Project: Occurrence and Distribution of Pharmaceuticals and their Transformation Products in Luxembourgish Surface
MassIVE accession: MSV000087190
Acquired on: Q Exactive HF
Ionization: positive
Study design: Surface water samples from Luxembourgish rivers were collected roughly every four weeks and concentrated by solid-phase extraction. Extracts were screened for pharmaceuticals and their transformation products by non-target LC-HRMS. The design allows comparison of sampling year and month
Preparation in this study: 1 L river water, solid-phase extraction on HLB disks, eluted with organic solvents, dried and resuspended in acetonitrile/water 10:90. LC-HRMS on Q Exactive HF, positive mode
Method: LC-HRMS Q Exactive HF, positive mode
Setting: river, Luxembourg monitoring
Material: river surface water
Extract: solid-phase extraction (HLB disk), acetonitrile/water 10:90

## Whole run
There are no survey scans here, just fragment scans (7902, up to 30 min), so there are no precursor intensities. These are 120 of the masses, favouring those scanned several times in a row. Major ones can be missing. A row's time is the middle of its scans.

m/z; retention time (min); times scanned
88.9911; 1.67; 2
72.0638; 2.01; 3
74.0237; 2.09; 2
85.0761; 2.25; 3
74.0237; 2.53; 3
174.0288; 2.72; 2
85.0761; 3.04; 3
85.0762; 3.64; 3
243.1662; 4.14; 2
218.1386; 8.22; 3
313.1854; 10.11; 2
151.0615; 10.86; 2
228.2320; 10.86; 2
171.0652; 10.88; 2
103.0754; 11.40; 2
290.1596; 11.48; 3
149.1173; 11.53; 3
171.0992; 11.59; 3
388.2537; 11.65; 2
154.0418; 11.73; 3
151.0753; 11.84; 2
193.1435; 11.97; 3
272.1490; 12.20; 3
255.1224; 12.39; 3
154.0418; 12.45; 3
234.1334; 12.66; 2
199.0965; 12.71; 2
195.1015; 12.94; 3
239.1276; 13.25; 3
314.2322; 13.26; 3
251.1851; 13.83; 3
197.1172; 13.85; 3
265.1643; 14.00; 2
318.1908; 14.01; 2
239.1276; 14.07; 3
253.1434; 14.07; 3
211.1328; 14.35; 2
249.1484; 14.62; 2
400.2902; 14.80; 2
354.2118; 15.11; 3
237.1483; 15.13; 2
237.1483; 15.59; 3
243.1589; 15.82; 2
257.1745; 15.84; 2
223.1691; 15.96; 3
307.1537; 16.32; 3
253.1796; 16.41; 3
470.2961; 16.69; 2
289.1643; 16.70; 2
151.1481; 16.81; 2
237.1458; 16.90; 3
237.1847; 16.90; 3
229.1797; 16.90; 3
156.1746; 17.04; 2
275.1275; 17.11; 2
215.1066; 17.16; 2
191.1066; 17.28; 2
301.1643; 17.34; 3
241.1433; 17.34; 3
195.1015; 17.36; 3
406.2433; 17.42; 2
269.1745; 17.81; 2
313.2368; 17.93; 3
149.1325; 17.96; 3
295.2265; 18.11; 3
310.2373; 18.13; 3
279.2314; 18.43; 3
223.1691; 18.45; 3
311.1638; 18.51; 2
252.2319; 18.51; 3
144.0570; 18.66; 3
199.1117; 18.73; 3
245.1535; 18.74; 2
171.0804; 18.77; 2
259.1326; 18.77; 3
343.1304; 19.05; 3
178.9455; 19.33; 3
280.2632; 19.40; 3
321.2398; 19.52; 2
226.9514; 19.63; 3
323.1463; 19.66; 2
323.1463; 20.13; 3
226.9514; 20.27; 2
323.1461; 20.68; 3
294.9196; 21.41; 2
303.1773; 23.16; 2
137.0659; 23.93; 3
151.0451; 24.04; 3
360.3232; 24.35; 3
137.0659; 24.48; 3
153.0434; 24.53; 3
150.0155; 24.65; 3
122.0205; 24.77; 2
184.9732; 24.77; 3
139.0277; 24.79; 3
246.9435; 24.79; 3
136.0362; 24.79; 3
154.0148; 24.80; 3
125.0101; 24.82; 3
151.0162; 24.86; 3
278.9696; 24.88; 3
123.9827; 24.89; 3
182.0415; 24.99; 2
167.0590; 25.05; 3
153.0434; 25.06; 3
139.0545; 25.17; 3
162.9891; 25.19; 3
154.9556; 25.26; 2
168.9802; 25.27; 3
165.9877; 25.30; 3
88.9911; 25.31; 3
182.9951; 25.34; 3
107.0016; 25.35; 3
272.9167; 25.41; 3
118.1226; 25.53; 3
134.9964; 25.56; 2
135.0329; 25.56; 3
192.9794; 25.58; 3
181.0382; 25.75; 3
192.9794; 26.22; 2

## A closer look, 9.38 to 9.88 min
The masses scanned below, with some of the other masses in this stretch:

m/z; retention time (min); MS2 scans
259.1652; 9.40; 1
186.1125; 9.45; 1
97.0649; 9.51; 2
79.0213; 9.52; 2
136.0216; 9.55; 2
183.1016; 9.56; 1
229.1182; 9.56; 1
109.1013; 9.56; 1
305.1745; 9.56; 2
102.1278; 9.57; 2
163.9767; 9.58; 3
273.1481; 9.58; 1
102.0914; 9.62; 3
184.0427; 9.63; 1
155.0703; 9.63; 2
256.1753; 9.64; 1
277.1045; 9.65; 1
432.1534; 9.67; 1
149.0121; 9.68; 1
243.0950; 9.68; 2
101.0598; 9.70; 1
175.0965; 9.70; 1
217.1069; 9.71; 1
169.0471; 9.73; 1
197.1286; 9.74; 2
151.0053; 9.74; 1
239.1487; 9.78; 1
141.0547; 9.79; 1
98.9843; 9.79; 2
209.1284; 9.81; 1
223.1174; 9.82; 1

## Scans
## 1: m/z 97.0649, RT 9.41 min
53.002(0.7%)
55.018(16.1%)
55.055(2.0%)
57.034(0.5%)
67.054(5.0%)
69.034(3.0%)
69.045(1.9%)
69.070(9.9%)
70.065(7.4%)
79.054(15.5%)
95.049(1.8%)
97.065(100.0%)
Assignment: Losses from the precursor: H2O to 79.054, CO to 69.070, CH2O to 67.054, C3H6 to 55.018. Low-mass fragments fit 95.049 C6H7O+, 79.054 C6H7+, 69.070 C5H9+, 69.045 C3H5N2+, 69.034 C4H5O+, 67.054 C5H7+, 55.055 C4H7+, 55.018 C3H3O+. No formula scored well. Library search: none.

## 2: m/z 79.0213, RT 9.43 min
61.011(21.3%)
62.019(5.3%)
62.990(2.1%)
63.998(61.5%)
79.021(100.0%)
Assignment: [M+H]+ of C2H6OS: Dimethyl sulfoxide, C[S+](C)[O-]. Confidence 0.90.
Candidates for C2H6OS [M+H]+, with the chance of each: Dimethyl sulfoxide, C[S+](C)[O-], p=0.90; something else, p=0.10
Peak formulas, by exact mass: 79.021 C2H7OS+ precursor; 61.011 C2H5S+ loss of H2O

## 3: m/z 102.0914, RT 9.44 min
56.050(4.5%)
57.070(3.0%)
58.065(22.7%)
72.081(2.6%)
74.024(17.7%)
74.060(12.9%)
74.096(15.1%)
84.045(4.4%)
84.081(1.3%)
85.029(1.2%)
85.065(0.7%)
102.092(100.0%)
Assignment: The ion is C5H12NO+. Confidence 1.00.
Peak formulas, by exact mass: 102.092 C5H12NO+ precursor; 84.081 C5H10N+ loss of H2O; 74.096 C4H12N+ loss of CO; 74.060 C3H8NO+ loss of C2H4; 72.081 C4H10N+ loss of CH2O; 58.065 C3H8N+ loss of C2H4O; 57.070 C4H9+ loss of CH3NO; 56.050 C3H6N+ loss of C2H6O

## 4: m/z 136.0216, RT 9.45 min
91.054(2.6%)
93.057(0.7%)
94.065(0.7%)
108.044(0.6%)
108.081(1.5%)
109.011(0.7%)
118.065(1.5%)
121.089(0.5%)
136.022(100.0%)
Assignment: Best ion formula, uncertain: C7H6NS+.

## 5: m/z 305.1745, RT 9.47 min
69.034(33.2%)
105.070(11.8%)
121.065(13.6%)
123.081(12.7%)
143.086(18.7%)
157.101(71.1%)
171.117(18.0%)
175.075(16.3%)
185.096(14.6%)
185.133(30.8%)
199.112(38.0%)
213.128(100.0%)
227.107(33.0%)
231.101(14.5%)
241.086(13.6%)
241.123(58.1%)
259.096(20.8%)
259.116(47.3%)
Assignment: The ion is C18H25O4+. Confidence 0.99.
Candidates for C18H24O4 [M+H]+, with the chance of each: COC(=O)C(C(=O)OC)=C1C=C2C=C(C)CCC2C(C)(C)C1, p=0.08; COC(=O)CC1C(CC(=O)OC)C2CC1C1C3C=CC(C3)C21, p=0.04; COC(=O)CC1C2CC3C(CC(=O)OC)C4CC1C1C2C3C41, p=0.03; something else, p=0.85
Peak formulas, by exact mass: 241.123 C16H17O2+; 231.101 C14H15O3+ loss of C4H10O; 227.107 C15H15O2+; 213.128 C15H17O+ loss of C3H8O3; 199.112 C14H15O+; 185.133 C14H17+; 185.096 C13H13O+; 175.075 C11H11O2+; 171.117 C13H15+; 157.101 C12H13+; 143.086 C11H11+; 123.081 C8H11O+; 121.065 C8H9O+; 105.070 C8H9+; 69.034 C4H5O+

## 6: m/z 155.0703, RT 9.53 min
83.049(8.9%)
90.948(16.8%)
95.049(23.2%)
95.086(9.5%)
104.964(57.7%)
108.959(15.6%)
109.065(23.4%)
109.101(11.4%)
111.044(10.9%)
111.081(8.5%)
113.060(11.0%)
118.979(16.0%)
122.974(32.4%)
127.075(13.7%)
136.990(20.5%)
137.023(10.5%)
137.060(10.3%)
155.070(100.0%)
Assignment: The ion is C8H11O3+. Possibly formed in the source.

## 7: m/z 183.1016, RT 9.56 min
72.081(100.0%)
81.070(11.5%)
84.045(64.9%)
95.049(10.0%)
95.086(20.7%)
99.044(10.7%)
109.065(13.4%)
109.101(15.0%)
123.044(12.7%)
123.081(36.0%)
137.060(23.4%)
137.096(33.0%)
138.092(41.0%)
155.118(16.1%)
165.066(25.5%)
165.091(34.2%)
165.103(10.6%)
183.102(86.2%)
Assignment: C10H15O3+; most likely C10H14O3 as [M+H]+. No structure assigned.

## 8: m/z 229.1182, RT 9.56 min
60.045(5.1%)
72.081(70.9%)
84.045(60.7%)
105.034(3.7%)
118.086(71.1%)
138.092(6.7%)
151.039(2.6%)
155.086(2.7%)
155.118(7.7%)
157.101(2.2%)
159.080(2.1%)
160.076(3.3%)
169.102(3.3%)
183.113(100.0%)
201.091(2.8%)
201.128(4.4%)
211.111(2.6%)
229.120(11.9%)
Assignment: The ion is C10H17N2O4+. Confidence 1.00. Class: Carboxylic acids and derivatives.
Candidates for C10H16N2O4 [M+H]+, with the chance of each: Pyroglutamylvaline, CC(C)C(NC(=O)C1CCC(=O)N1)C(=O)O, p=0.29; 3-(3,6-dioxo-5-propan-2-ylpiperazin-2-yl)propanoic acid, CC(C)C1NC(=O)C(CCC(=O)O)NC1=O, p=0.07; something else, p=0.64
Peak formulas, by exact mass: 229.120 C10H17N2O4+ precursor; 183.113 C9H15N2O2+ loss of CH2O2; 155.118 C8H15N2O+ loss of C2H2O3; 138.092 C8H12NO+ loss of C2H5NO3; 118.086 C5H12NO2+; 84.045 C4H6NO+; 72.081 C4H10N+; 60.045 C2H6NO+

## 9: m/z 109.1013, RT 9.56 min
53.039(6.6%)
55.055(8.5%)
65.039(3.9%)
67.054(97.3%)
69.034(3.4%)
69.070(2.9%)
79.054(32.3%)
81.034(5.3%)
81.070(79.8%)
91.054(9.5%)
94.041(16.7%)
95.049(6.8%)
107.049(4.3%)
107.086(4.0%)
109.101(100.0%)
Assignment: The ion is C8H13+. Confidence 1.00.
Peak formulas, by exact mass: 109.101 C8H13+ precursor; 81.070 C6H9+ loss of C2H4; 79.054 C6H7+ loss of C2H6; 67.054 C5H7+ loss of C3H6; 65.039 C5H5+ loss of C3H8; 55.055 C4H7+ loss of C4H6; 53.039 C4H5+ loss of C4H8

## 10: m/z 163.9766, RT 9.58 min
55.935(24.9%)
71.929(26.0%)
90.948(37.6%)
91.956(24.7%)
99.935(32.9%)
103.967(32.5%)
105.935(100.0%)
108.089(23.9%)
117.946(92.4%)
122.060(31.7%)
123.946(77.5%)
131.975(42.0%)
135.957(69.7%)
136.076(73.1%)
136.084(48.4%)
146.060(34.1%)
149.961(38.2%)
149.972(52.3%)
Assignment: Reads as inorganic or metal-containing ion. Confidence 0.80.

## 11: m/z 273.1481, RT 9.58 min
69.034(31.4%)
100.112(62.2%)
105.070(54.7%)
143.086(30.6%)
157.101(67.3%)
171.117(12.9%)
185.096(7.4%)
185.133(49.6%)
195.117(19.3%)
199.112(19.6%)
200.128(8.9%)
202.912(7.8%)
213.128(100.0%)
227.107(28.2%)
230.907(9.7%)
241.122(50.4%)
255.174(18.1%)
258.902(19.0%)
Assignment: Best ion formula, uncertain: C17H21O3+. Confidence 0.80.
Peak formulas, by exact mass: 241.122 C16H17O2+ loss of CH4O; 227.107 C15H15O2+ loss of C2H6O; 213.128 C15H17O+ loss of C2H4O2; 199.112 C14H15O+ loss of C3H6O2; 195.117 C15H15+ loss of C2H6O3; 185.133 C14H17+ loss of C3H4O3; 185.096 C13H13O+ loss of C4H8O2; 171.117 C13H15+; 157.101 C12H13+; 143.086 C11H11+; 105.070 C8H9+; 69.034 C4H5O+

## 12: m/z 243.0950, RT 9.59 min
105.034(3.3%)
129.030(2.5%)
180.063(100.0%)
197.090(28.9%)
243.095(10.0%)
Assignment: Tentatively N(6)-trifluoroacetyl-lysine, NC(CCCCNC(=O)C(F)(F)F)C(=O)O (C8H13F3N2O3, [M+H]+). Confidence 0.64. Class: Carboxylic acids and derivatives.
Candidates for C8H13F3N2O3 [M+H]+, with the chance of each: N(6)-trifluoroacetyl-lysine, NC(CCCCNC(=O)C(F)(F)F)C(=O)O, p=0.64; something else, p=0.36
Peak formulas, by exact mass: 243.095 C8H14F3N2O3+ precursor; 197.090 C7H12F3N2O+ loss of CH2O2; 180.063 C7H9F3NO+ loss of CH5NO2

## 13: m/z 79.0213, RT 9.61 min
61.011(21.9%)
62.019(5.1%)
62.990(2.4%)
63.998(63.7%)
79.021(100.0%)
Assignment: [M+H]+ of C2H6OS: Dimethyl sulfoxide, C[S+](C)[O-]. Confidence 0.90.
Candidates for C2H6OS [M+H]+, with the chance of each: Dimethyl sulfoxide, C[S+](C)[O-], p=0.90; something else, p=0.10
Peak formulas, by exact mass: 79.021 C2H7OS+ precursor; 61.011 C2H5S+ loss of H2O

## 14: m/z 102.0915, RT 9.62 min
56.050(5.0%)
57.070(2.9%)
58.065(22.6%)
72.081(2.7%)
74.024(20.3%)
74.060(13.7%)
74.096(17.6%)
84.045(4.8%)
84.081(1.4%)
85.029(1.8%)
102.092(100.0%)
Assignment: The ion is C5H12NO+. Confidence 1.00.
Peak formulas, by exact mass: 102.092 C5H12NO+ precursor; 84.081 C5H10N+ loss of H2O; 74.096 C4H12N+ loss of CO; 74.060 C3H8NO+ loss of C2H4; 72.081 C4H10N+ loss of CH2O; 58.065 C3H8N+ loss of C2H4O; 57.070 C4H9+ loss of CH3NO; 56.050 C3H6N+ loss of C2H6O

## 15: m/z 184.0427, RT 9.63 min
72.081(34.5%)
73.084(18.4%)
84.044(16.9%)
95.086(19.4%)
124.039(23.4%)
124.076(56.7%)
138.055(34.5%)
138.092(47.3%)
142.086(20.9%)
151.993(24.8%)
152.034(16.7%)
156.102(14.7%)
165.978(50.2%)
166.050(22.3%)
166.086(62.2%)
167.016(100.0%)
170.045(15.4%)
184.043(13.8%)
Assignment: Best ion formula, uncertain: C8H10NO2S+.

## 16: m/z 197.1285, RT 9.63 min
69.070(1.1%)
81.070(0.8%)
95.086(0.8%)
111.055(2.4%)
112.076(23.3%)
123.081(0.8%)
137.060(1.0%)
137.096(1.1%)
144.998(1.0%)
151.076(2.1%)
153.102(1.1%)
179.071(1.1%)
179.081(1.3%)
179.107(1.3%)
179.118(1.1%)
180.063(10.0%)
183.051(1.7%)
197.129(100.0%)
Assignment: Best ion formula, uncertain: C10H17N2O2+. Confidence 0.79.
Peak formulas, by exact mass: 197.129 C10H17N2O2+ precursor; 179.118 C10H15N2O+ loss of H2O; 153.102 C8H13N2O+ loss of C2H4O; 151.076 C9H11O2+ loss of CH6N2; 137.096 C9H13O+ loss of CH4N2O; 137.060 C8H9O2+ loss of C2H8N2; 112.076 C6H10NO+ loss of C4H7NO; 111.055 C5H7N2O+ loss of C5H10O; 69.070 C5H9+

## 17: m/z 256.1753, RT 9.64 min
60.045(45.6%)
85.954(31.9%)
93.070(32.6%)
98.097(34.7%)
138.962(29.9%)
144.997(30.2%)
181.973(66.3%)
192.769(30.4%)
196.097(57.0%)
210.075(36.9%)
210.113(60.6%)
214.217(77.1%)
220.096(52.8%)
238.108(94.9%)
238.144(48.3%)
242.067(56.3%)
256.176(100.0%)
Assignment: The ion is C10H26NO6+. This scan alone may not settle the call.

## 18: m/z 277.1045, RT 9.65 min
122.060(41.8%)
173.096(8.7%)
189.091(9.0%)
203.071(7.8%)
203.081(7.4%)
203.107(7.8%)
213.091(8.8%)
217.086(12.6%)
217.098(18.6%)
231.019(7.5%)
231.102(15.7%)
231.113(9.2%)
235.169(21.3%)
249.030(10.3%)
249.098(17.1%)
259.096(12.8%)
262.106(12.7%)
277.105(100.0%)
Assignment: Best ion formula, uncertain: C10H22KO6+. This ion alone may not settle the call.

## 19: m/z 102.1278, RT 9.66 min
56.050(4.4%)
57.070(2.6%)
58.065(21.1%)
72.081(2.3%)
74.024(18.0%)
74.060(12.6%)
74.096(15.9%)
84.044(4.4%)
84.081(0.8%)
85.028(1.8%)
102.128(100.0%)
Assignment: C6H16N+; most likely C6H15N as [M+H]+. No structure assigned. Confidence 0.99. Class: Organonitrogen compounds.
Candidates for C6H15N [M+H]+, with the chance of each: Triethylamine, CCN(CC)CC, p=0.57; hexylamine, CCCCCCN, p=0.04; something else, p=0.39
Peak formulas, by exact mass: 102.128 C6H16N+ precursor; 74.096 C4H12N+ loss of C2H4; 72.081 C4H10N+ loss of C2H6; 58.065 C3H8N+ loss of C3H8; 57.070 C4H9+ loss of C2H7N

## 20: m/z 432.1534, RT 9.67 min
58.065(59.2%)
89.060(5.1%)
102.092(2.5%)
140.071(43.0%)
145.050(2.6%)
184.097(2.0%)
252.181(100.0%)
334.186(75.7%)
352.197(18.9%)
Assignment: Losses from the precursor: SO3 to 352.197. Low-mass fragments fit 140.071 C7H10NO2+, 89.060 C4H9O2+, 58.065 C3H8N+. Formula candidates: C15H30NO11S+, score 0.15. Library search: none.

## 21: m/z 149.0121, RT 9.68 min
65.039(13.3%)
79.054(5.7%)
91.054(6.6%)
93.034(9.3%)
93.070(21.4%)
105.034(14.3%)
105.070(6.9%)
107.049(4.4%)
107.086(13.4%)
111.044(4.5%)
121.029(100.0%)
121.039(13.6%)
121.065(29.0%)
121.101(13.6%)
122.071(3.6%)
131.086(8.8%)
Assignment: No formula scored well. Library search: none.

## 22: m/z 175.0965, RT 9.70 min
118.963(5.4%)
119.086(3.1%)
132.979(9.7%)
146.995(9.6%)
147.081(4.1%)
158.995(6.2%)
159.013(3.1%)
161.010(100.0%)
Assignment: Best ion formula, uncertain: C8H15O4+. This ion alone may not settle the call. Some main peaks are unassigned, so the spectrum may be mixed.

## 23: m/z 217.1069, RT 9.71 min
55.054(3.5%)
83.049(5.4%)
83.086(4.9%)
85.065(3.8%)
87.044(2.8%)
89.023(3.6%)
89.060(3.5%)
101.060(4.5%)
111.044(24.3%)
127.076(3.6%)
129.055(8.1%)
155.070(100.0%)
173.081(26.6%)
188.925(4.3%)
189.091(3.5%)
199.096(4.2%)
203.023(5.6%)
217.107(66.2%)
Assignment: Tentatively Lactone G (AA-DEG), O=C1CCCCC(=O)OCCOCCO1 or a related isomer (C10H16O5, [M+H]+). Confidence 0.60.
Candidates for C10H16O5 [M+H]+, with the chance of each: Lactone G (AA-DEG), O=C1CCCCC(=O)OCCOCCO1, p=0.46; something else, p=0.54
Peak formulas, by exact mass: 217.107 C10H17O5+ precursor; 199.096 C10H15O4+ loss of H2O; 173.081 C8H13O4+ loss of C2H4O; 155.070 C8H11O3+ loss of C2H6O2; 129.055 C6H9O3+ loss of C4H8O2; 111.044 C6H7O2+; 101.060 C5H9O2+; 83.086 C6H11+; 83.049 C5H7O+

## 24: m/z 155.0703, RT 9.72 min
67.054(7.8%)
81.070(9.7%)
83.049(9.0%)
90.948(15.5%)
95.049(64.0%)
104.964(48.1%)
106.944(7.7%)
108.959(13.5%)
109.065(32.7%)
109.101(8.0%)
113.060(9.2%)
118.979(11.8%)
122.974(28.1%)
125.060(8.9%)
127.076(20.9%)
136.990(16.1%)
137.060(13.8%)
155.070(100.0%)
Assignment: The ion is C8H11O3+. Possibly formed in the source. Confidence 0.97.
Peak formulas, by exact mass: 155.070 C8H11O3+ precursor; 137.060 C8H9O2+ loss of H2O; 127.076 C7H11O2+ loss of CO; 125.060 C7H9O2+ loss of CH2O; 113.060 C6H9O2+ loss of C2H2O; 109.065 C7H9O+ loss of CH2O2; 95.049 C6H7O+ loss of C2H4O2; 83.049 C5H7O+ loss of C3H4O2; 81.070 C6H9+ loss of C2H2O3; 67.054 C5H7+ loss of C3H4O3

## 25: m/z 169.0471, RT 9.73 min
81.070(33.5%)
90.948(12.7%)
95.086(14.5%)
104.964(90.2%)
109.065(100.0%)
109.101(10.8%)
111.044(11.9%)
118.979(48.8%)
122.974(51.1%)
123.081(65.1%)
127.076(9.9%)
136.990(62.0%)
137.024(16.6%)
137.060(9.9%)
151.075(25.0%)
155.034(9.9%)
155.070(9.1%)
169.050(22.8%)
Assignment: The ion is C6H10NaO4+. This ion alone may not settle the call. Some main peaks are unassigned, so the spectrum may be mixed.

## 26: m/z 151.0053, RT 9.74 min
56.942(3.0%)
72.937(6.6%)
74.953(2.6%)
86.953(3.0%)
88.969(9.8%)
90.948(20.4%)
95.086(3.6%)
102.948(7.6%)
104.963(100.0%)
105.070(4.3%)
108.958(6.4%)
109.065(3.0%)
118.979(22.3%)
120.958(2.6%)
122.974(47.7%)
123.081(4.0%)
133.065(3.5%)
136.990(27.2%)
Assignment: Reads as inorganic or metal-containing ion. Confidence 0.80.

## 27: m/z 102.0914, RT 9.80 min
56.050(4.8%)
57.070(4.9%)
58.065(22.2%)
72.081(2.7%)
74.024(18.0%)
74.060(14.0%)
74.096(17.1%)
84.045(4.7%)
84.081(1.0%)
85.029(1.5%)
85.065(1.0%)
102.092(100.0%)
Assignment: The ion is C5H12NO+. Confidence 1.00.
Peak formulas, by exact mass: 102.092 C5H12NO+ precursor; 85.065 C5H9O+ loss of NH3; 84.081 C5H10N+ loss of H2O; 74.096 C4H12N+ loss of CO; 74.060 C3H8NO+ loss of C2H4; 72.081 C4H10N+ loss of CH2O; 58.065 C3H8N+ loss of C2H4O; 57.070 C4H9+ loss of CH3NO; 56.050 C3H6N+ loss of C2H6O

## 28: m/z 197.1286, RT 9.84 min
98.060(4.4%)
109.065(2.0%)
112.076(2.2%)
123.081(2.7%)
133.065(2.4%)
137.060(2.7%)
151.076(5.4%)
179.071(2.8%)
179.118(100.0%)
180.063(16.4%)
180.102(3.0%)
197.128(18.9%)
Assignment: C10H17N2O2+; most likely C10H16N2O2 as [M+H]+. No structure assigned. Confidence 0.92.
Candidates for C10H16N2O2 [M+H]+, with the chance of each: 7-(1H-imidazol-5-yl)heptanoic acid, O=C(O)CCCCCCc1cnc[nH]1, p=0.34; 7-(1H-imidazol-2-yl)heptanoic acid, O=C(O)CCCCCCc1ncc[nH]1, p=0.04; something else, p=0.62
Peak formulas, by exact mass: 197.128 C10H17N2O2+ precursor; 179.118 C10H15N2O+ loss of H2O; 151.076 C9H11O2+ loss of CH6N2; 98.060 C5H8NO+ loss of C5H9NO

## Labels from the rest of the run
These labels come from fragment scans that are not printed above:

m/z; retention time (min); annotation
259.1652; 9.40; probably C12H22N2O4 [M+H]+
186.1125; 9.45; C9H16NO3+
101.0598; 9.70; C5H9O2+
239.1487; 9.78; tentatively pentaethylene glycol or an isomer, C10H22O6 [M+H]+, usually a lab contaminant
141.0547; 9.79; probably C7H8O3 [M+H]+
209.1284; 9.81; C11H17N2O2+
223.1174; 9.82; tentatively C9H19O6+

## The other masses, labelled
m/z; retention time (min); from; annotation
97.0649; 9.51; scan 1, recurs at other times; no label (perhaps background, or a peak's tail)
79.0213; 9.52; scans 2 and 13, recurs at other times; Dimethyl sulfoxide, C2H6OS [M+H]+, usually a lab contaminant (perhaps background, or a peak's tail)
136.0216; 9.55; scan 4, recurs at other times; tentatively C7H6NS+ (perhaps background, or a peak's tail)
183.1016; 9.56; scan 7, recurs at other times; probably C10H14O3 [M+H]+ (perhaps background, or a peak's tail)
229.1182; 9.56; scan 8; C10H17N2O4+
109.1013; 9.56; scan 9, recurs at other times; C8H13+ (perhaps background, or a peak's tail)
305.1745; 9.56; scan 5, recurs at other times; C18H25O4+ (perhaps background, or a peak's tail)
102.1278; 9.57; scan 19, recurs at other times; probably C6H15N [M+H]+ (perhaps background, or a peak's tail)
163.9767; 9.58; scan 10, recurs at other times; probably an inorganic or metal-containing ion (perhaps background, or a peak's tail)
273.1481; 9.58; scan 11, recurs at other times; tentatively C17H21O3+ (perhaps background, or a peak's tail)
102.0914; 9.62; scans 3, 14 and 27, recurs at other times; C5H12NO+ (perhaps background, or a peak's tail)
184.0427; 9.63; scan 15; tentatively C8H10NO2S+
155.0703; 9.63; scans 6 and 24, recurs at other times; probably C8H11O3+ (perhaps background, or a peak's tail)
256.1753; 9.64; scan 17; probably C10H26NO6+
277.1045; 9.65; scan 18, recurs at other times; tentatively C10H22KO6+ (perhaps background, or a peak's tail)
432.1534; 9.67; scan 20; no label
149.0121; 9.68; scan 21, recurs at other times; no label (perhaps background, or a peak's tail)
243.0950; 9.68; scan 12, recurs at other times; tentatively N(6)-trifluoroacetyl-lysine, C8H13F3N2O3 [M+H]+ (perhaps background, or a peak's tail)
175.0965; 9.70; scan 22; tentatively C8H15O4+ (the spectrum may be mixed)
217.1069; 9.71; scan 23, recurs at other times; tentatively Lactone G (AA-DEG) or an isomer, C10H16O5 [M+H]+, usually a lab contaminant (perhaps background, or a peak's tail)
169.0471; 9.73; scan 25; probably C6H10NaO4+ (the spectrum may be mixed)
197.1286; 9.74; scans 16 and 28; probably C10H16N2O2 [M+H]+
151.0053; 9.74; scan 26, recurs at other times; probably an inorganic or metal-containing ion (perhaps background, or a peak's tail)
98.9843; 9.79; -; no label